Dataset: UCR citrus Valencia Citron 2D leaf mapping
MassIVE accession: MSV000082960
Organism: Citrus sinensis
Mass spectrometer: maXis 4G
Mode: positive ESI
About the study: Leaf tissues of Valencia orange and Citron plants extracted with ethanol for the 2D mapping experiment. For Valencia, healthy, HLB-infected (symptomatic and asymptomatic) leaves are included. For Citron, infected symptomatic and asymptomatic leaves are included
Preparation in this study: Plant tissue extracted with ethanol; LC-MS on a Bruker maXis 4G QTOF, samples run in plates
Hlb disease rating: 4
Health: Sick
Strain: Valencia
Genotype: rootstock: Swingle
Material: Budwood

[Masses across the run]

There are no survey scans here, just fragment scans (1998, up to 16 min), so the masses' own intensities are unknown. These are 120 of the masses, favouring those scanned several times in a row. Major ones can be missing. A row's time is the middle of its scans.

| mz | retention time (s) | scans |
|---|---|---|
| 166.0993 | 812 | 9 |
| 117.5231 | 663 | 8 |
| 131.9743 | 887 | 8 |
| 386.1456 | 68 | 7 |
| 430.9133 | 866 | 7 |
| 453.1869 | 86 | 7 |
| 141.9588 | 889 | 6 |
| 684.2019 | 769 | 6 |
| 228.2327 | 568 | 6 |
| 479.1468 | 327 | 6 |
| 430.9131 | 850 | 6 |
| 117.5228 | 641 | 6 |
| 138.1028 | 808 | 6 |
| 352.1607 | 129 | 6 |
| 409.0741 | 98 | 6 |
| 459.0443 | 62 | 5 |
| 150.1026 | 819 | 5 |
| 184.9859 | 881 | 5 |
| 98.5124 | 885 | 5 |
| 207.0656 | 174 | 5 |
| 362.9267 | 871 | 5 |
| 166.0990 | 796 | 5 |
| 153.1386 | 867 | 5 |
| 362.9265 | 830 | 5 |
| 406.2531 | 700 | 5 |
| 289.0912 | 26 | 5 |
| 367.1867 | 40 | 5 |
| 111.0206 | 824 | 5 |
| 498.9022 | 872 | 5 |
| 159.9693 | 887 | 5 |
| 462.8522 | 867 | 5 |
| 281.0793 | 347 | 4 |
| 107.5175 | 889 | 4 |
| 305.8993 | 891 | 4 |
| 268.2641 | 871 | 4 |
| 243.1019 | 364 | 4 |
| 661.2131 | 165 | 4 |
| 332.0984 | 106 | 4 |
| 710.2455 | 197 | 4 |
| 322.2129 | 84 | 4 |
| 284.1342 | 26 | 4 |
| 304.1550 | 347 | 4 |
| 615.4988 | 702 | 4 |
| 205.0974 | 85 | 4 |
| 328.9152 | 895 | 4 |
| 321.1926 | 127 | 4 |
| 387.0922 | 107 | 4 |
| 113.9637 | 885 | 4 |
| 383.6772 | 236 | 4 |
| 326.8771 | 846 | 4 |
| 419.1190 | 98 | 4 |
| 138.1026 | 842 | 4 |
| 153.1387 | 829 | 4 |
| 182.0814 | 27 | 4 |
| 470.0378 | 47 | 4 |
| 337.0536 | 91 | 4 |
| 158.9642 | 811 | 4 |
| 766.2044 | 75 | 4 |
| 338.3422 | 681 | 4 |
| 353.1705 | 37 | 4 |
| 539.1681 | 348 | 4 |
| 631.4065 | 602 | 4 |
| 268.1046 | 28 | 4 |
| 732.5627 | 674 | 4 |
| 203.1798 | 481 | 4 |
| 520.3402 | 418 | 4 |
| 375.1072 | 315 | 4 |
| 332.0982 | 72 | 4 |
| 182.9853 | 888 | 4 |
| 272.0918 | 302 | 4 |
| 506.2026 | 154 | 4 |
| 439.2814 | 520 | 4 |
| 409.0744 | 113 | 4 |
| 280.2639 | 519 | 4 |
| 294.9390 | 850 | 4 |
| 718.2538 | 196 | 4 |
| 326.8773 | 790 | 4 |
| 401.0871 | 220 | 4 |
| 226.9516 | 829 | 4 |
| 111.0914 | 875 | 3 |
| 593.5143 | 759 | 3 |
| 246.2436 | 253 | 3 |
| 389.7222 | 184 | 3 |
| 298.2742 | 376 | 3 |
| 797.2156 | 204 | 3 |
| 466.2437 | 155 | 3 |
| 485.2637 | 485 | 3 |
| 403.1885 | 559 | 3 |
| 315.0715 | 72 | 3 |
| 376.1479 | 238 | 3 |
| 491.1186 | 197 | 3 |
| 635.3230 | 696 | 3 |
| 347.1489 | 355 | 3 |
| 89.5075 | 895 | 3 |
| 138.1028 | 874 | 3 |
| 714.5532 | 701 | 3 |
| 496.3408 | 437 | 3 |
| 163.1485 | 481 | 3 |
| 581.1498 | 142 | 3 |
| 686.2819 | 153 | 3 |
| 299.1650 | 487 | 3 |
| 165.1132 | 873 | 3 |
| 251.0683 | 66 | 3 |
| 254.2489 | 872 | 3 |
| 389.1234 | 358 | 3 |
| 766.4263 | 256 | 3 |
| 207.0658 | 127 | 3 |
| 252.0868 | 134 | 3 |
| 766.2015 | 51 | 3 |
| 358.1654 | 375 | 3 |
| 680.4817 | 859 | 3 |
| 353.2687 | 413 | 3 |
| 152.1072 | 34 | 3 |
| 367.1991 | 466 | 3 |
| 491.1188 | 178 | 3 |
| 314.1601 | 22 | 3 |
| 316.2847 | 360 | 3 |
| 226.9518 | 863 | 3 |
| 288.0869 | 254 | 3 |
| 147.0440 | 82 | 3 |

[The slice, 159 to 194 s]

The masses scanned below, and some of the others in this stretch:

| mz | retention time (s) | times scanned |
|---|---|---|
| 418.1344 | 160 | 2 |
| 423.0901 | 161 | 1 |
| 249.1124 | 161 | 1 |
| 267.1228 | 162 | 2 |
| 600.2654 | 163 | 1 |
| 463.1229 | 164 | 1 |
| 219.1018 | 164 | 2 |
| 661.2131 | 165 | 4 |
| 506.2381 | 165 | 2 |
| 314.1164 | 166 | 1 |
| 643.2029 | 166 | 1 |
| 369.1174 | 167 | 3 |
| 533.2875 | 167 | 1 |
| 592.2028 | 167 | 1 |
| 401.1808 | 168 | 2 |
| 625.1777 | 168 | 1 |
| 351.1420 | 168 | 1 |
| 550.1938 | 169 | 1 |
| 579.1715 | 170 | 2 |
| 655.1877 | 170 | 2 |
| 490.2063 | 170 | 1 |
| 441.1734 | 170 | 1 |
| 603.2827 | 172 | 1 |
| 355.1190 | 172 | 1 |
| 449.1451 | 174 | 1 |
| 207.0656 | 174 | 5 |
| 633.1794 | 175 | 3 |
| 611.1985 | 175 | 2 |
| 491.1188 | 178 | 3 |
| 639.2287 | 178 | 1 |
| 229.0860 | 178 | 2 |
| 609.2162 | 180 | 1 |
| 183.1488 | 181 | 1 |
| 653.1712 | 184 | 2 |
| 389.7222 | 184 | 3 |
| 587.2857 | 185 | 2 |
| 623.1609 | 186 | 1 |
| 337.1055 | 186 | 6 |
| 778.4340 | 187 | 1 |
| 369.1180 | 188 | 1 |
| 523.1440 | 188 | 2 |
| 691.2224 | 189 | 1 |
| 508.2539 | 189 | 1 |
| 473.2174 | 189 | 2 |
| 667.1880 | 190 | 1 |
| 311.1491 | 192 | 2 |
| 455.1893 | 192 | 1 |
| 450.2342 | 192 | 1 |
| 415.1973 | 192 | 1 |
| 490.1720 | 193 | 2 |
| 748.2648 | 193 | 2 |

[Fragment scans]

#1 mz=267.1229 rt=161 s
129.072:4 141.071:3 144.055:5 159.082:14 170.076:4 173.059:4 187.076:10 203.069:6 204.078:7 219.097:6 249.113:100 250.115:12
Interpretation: C14H19O5+; most likely C14H18O5 as [M+H]+. No structure assigned. This scan alone may not settle the call.
Peak formulas, by exact mass: m/z 187.076 C12H11O2+; m/z 249.113 C14H17O4+ (loss of H2O)

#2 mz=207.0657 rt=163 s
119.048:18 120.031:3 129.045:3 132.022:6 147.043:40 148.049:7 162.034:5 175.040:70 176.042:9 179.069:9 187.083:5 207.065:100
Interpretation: Ion formula C11H11O4+; adduct and structure open. This scan alone may not settle the call.

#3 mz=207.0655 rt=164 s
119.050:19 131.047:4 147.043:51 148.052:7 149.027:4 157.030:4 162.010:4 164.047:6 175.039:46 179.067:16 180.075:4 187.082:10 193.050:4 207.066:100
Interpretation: Ion formula C11H11O4+; adduct and structure open. This scan alone may not settle the call.
Peak formulas, by exact mass: m/z 119.050 C8H7O+ (loss of C3H4O3); m/z 148.052 C9H8O2+•; m/z 164.047 C9H8O3+•; m/z 175.039 C10H7O3+ (loss of CH4O); m/z 193.050 C10H9O4+ (loss of CH2); m/z 207.066 precursor

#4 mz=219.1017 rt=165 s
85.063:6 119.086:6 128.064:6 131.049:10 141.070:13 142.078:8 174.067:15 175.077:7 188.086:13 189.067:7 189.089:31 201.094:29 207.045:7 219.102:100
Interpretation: C13H15O3+; most likely C13H14O3 as [M+H]+. No structure assigned.

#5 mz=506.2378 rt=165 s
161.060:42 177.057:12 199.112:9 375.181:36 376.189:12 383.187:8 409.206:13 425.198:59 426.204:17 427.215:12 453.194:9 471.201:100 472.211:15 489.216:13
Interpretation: C26H36NO9+; most likely C26H32O9 as [M+NH4]+. No structure assigned.
Possible structures for C26H32O9 [M+NH4]+ (probability): Limonoate A-ring-lactone, CC1(C)OC2CC(=O)OCC23C1CC(=O)C1(C)C3CCC(C)(C(O)c2ccoc2)C12OC2C(=O)O (7%); CC1(C)OC(=O)CC(O)C2(C)C1CC(=O)C1(C)C2C(O)CC2(C)C(c3ccoc3)OC(=O)C3OC321 (4%); something else (89%)
Peak formulas, by exact mass: m/z 161.060 C10H9O2+; m/z 177.057 C13H7N+•; m/z 199.112 C14H15O+; m/z 375.181 C21H27O6+; m/z 376.189 C21H28O6+•; m/z 383.187 C23H27O5+; m/z 425.198 C25H29O6+; m/z 471.201 C26H31O8+ (loss of H2O + NH3); m/z 472.211 C26H32O8+•

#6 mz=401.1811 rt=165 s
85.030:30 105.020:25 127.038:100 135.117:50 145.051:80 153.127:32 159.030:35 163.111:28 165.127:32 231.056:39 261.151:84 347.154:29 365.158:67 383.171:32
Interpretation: Tentative composition C19H29O9+. This scan alone may not settle the call.

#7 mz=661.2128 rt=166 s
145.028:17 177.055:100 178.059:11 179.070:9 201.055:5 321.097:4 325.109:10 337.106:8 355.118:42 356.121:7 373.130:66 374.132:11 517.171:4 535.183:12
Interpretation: Ion formula C32H37O15+; adduct and structure open.
Peak formulas, by exact mass: m/z 145.028 C9H5O2+; m/z 177.055 C10H9O3+; m/z 179.070 C10H11O3+; m/z 201.055 C12H9O3+; m/z 321.097 C16H17O7+; m/z 325.109 C19H17O5+; m/z 337.106 C20H17O5+; m/z 355.118 C20H19O6+; m/z 373.130 C20H21O7+; m/z 517.171 C26H29O11+; m/z 535.183 C26H31O12+

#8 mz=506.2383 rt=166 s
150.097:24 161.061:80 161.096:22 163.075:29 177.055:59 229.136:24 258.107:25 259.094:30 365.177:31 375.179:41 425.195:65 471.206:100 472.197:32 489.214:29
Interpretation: Tentative composition C26H36NO9+. This scan alone may not settle the call.

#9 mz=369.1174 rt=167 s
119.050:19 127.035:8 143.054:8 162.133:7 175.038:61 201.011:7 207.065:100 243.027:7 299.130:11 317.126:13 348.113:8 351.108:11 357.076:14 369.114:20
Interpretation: C17H21O9+; most likely C17H20O9 as [M+H]+. No structure assigned.
Peak formulas, by exact mass: m/z 119.050 C8H7O+; m/z 175.038 C10H7O3+; m/z 207.065 C11H11O4+; m/z 351.108 C17H19O8+ (loss of H2O)

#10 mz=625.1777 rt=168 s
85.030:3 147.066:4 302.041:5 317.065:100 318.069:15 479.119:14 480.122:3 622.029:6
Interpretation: isorhamnetin-3-O-rutinoside, C28H32O16, [M+H]+, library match (level 2). SMILES COc1cc(-c2oc3cc(O)cc(O)c3c(=O)c2OC2OC(COC3OC(C)C(O)C(O)C3O)C(O)C(O)C2O)ccc1O The isomer Isorhamnetin 3-O-neohesperidoside (COc1cc(-c2oc3cc(O)cc(O)c3c(=O)c2OC2OC(CO)C(O)C(O)C2OC2OC(C)C(O)C(O)C2O)ccc1O) fits about as well. Class: Phenylpropanoids and polyketides > Flavonoids.
Peak formulas, by exact mass: m/z 147.066 C6H11O4+; m/z 317.065 C16H13O7+; m/z 479.119 C22H23O12+

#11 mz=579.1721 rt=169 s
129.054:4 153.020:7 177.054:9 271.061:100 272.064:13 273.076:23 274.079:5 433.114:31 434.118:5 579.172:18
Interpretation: [M+H]+ of C27H30O14; a weak lead is Isorhoifolin, CC1OC(OCC2OC(Oc3cc(O)c4c(=O)cc(-c5ccc(O)cc5)oc4c3)C(O)C(O)C2O)C(O)C(O)C1O or something close to it.
Peak formulas, by exact mass: m/z 177.054 C10H9O3+; m/z 271.061 C15H11O5+; m/z 273.076 C15H13O5+; m/z 433.114 C21H21O10+; m/z 579.172 precursor

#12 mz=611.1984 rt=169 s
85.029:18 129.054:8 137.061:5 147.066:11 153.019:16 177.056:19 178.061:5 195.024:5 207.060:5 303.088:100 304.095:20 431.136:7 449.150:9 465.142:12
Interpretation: [M+H]+ of C28H34O15. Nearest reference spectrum Neohesperidin, COc1ccc(C2CC(=O)c3c(O)cc(OC4OC(CO)C(O)C(O)C4OC4OC(C)C(O)C(O)C4O)cc3O2)cc1O; the fit is partial, so an isomer is as likely. Could also be 7-[(2-O-alpha-L-Rhamnopyranosyl-beta-D-glucopyranosyl)oxy]-4',5-dihydroxy-3'-methoxyflavanone (COc1cc(C2CC(=O)c3c(O)cc(OC4OC(CO)C(O)C(O)C4OC4OC(C)C(O)C(O)C4O)cc3O2)ccc1O). Class: Phenylpropanoids and polyketides / Flavonoids.
Peak formulas, by exact mass: m/z 85.029 C4H5O2+; m/z 129.054 C6H9O3+; m/z 137.061 C8H9O2+; m/z 153.019 C7H5O4+; m/z 303.088 C16H15O6+; m/z 304.095 C16H16O6+•; m/z 431.136 C22H23O9+; m/z 465.142 C22H25O11+

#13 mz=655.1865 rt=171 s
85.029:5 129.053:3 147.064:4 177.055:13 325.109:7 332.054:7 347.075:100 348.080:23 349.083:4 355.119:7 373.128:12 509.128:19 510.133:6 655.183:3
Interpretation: Ion formula C29H35O17+; adduct and structure open. Likely class: Flavonoids.
Peak formulas, by exact mass: m/z 85.029 C4H5O2+; m/z 177.055 C10H9O3+; m/z 347.075 C17H15O8+; m/z 355.119 C20H19O6+; m/z 373.128 C20H21O7+; m/z 509.128 C23H25O13+; m/z 655.183 precursor

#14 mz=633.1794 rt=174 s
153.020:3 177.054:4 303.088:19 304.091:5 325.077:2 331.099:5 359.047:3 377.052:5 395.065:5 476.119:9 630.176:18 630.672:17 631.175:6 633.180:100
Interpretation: Elutes with scan 12, and together they fit one molecule, C28H34O15, as [M+H]+ there and [M+Na]+ here. Going by this scan only: Likely COc1cc(C2CC(=O)c3c(O)cc(OC4OC(CO)C(O)C(O)C4OC4OC(C)C(O)C(O)C4O)cc3O2)ccc1O or a close isomer (C28H34O15, [M+Na]+).

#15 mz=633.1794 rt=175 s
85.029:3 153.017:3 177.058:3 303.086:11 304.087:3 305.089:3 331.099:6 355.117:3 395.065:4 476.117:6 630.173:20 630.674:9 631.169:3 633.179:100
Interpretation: Comes out with scan 12, and together they fit one molecule, C28H34O15, as [M+H]+ there and [M+Na]+ here. So this ion is probably C28H34NaO15+.

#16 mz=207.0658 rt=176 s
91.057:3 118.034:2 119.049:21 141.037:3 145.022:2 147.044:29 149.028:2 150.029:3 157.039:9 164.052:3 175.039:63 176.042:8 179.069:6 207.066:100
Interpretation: [M+H-H2O]+ of C11H12O5; best candidate, uncertain: Sinapic acid, COc1cc(C=CC(=O)O)cc(OC)c1O. This scan alone may not settle the call.
Possible structures for C11H12O5 [M+H-H2O]+ (probability): Sinapic acid, COc1cc(C=CC(=O)O)cc(OC)c1O (55%); something else (45%)
Peak formulas, by exact mass: m/z 119.049 C8H7O+ (loss of C3H4O3); m/z 147.044 C9H7O2+ (loss of C2H4O2); m/z 175.039 C10H7O3+ (loss of CH4O); m/z 207.066 precursor

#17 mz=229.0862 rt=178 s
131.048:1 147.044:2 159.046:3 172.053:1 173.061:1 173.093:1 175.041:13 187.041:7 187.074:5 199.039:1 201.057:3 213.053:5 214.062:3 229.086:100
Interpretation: Ion formula C14H13O3+; adduct and structure open. This scan alone may not settle the call.

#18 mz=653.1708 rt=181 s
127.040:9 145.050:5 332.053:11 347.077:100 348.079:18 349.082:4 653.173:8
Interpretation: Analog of Spinacetin 3-gentiobioside (COc1cc(-c2oc3cc(O)c(OC)c(O)c3c(=O)c2OC2OC(COC3OC(CO)C(O)C(O)C3O)C(O)C(O)C2O)ccc1O); mass difference -18.0106, -H2O. That gives C29H33O17+. Reads as water lost: an anhydro form, or an in-source dehydration ion of the same compound. The scaffold is a hypothesis.
Peak formulas, by exact mass: m/z 127.040 C6H7O3+; m/z 145.050 C6H9O4+; m/z 332.053 C16H12O8+•; m/z 347.077 C17H15O8+; m/z 653.173 precursor

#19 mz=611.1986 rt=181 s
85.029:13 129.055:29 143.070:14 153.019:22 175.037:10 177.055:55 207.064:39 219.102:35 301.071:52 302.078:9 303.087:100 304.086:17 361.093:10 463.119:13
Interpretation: Comes out with scan 14, and together they fit one molecule, C28H34O15, as [M+Na]+ there and [M+H]+ here. From this scan alone: Likely Hesperidin, COc1ccc(C2CC(=O)c3c(O)cc(OC4OC(COC5OC(C)C(O)C(O)C5O)C(O)C(O)C4O)cc3O2)cc1O or a close isomer (C28H34O15, [M+H]+). Likely class: Flavonoids.
Possible structures for C28H34O15 [M+H]+ (probability): Hesperidin, COc1ccc(C2CC(=O)c3c(O)cc(OC4OC(COC5OC(C)C(O)C(O)C5O)C(O)C(O)C4O)cc3O2)cc1O (25%); Neohesperidin, COc1ccc(C2CC(=O)c3c(O)cc(OC4OC(CO)C(O)C(O)C4OC4OC(C)C(O)C(O)C4O)cc3O2)cc1O (13%); COc1ccc(C2CC(=O)c3c(O)cc(OC4OC(C)C(O)C(O)C4OC4OC(CO)C(O)C(O)C4O)cc3O2)cc1O (10%); COc1ccc(C2CC(=O)c3c(O)cc(OC4OC(CO)C(OC5OC(C)C(O)C(O)C5O)C(O)C4O)cc3O2)cc1O (5%); something else (47%)
Peak formulas, by exact mass: m/z 85.029 C4H5O2+; m/z 129.055 C6H9O3+; m/z 143.070 C7H11O3+; m/z 153.019 C7H5O4+; m/z 177.055 C10H9O3+; m/z 219.102 C13H15O3+; m/z 301.071 C16H13O6+; m/z 303.087 C16H15O6+; m/z 361.093 C18H17O8+

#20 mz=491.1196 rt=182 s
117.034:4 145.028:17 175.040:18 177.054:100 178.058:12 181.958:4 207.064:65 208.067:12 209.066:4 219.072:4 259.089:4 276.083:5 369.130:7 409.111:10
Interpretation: Ion formula C23H23O12+; adduct and structure open. This scan alone may not settle the call.
Peak formulas, by exact mass: m/z 145.028 C9H5O2+; m/z 177.054 C10H9O3+

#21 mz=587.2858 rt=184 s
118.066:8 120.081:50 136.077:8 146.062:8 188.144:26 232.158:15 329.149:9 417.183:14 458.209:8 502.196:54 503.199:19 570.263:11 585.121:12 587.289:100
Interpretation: C33H39N4O6+; most likely C33H38N4O6 as [M+H]+. No structure assigned. Likely class: Carboxylic acids and derivatives.
Peak formulas, by exact mass: m/z 118.066 C8H8N+; m/z 120.081 C8H10N+; m/z 136.077 C8H10NO+; m/z 188.144 C13H18N+; m/z 232.158 C14H20N2O+•; m/z 329.149 C18H21N2O4+; m/z 417.183 C25H25N2O4+; m/z 458.209 C27H28N3O4+; m/z 502.196 C28H28N3O6+ (loss of C5H11N); m/z 570.263 C33H36N3O6+ (loss of NH3); m/z 587.289 precursor

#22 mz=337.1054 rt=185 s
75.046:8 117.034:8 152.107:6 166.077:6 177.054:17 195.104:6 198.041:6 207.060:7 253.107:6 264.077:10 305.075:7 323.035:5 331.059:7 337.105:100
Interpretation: Tentative composition C18H18NaO5+.

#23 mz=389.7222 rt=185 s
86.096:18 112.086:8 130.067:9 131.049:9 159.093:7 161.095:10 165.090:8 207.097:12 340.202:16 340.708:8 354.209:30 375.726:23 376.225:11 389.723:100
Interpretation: Small ions: 86.096 C5H12N+. Often a marker: 86.096 (leucine or isoleucine immonium); isomers are possible.

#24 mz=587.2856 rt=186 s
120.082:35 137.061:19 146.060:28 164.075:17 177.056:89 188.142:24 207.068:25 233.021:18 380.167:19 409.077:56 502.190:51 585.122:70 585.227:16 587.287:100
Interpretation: Tentative composition C33H39N4O6+. This scan alone may not settle the call.

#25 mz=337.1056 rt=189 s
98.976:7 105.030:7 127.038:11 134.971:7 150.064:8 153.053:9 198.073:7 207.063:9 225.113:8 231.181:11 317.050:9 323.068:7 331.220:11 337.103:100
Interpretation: Tentative composition C18H18NaO5+.

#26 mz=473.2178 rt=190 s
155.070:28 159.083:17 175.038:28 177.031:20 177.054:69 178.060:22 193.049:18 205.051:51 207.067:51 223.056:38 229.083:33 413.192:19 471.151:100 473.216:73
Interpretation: Tentative composition C26H33O8+. This scan alone may not settle the call.

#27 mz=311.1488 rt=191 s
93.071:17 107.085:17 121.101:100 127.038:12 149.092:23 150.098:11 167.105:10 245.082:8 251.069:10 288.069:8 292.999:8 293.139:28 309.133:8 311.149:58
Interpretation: Ion formula C16H23O6+; adduct and structure open.
Peak formulas, by exact mass: m/z 107.085 C8H11+; m/z 121.101 C9H13+; m/z 293.139 C16H21O5+ (loss of H2O); m/z 311.149 precursor

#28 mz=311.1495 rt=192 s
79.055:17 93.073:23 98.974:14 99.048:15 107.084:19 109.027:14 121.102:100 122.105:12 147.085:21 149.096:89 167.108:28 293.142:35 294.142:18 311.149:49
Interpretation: Tentative composition C16H23O6+. This scan alone may not settle the call.

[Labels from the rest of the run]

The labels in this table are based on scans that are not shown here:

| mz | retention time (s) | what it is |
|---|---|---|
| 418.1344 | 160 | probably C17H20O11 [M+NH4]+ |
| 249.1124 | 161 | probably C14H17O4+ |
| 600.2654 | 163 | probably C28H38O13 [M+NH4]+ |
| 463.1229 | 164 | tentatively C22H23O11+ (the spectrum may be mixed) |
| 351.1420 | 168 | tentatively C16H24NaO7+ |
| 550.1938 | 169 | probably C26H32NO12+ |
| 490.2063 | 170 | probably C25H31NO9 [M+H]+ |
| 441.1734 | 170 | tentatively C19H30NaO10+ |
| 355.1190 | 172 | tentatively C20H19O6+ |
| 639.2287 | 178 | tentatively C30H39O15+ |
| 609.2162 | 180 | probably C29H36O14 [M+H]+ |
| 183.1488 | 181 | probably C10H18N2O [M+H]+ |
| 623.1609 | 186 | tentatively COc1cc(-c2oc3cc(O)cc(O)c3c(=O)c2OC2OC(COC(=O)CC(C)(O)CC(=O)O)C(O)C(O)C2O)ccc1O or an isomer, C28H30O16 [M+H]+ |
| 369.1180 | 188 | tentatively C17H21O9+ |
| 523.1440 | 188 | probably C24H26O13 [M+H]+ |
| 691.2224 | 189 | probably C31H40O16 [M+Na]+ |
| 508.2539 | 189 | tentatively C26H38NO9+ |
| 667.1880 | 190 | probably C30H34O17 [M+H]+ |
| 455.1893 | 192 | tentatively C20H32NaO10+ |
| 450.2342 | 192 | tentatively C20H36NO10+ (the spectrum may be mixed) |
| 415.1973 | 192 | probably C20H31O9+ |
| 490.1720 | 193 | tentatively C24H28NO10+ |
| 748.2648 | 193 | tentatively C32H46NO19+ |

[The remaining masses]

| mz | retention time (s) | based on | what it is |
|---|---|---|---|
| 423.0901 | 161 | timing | probably [M+Na]+ of the molecule that gives 418.1344 (C17H20O11) |
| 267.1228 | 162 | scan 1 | probably C14H18O5 [M+H]+ |
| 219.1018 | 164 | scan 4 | probably C13H14O3 [M+H]+ |
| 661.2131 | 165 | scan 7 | C32H37O15+ |
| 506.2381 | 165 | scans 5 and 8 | probably C26H32O9 [M+NH4]+ |
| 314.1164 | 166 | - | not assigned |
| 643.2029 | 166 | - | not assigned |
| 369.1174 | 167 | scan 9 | probably C17H20O9 [M+H]+ |
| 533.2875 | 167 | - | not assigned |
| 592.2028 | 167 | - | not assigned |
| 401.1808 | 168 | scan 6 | tentatively C19H29O9+ |
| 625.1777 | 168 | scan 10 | putatively isorhamnetin-3-O-rutinoside or an isomer, C28H32O16 [M+H]+ |
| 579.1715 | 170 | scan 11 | tentatively Isorhoifolin or an isomer, C27H30O14 [M+H]+ |
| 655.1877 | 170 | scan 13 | C29H35O17+ |
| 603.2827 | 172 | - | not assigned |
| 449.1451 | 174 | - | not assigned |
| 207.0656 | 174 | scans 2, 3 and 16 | tentatively Sinapic acid, C11H12O5 [M+H-H2O]+ |
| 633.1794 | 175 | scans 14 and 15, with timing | likely COc1cc(C2CC(=O)c3c(O)cc(OC4OC(CO)C(O)C(O)C4OC4OC(C)C(O)C(O)C4O)cc3O2)ccc1O or an isomer, C28H34O15 [M+Na]+, though it may just be [M+Na]+ of the molecule that gives 611.1985 (likely Hesperidin or an isomer) |
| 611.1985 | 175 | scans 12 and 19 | likely Hesperidin or an isomer, C28H34O15 [M+H]+ |
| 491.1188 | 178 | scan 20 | probably C23H23O12+ |
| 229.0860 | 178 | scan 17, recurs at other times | probably C14H13O3+ (perhaps background, or a peak's tail) |
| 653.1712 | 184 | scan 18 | C29H33O17+ |
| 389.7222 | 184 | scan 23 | not assigned |
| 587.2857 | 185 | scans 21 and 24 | probably C33H38N4O6 [M+H]+ |
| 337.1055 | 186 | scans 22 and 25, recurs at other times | tentatively C18H18NaO5+ (perhaps background, or a peak's tail) |
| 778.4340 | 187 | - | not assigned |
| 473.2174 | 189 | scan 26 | tentatively C26H33O8+ |
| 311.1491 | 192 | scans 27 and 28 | C16H23O6+ |

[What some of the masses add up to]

- At 160 s, 2 masses probably come from one molecule, C17H20O11: 418.1344 [M+NH4]+ and 423.0901 [M+Na]+.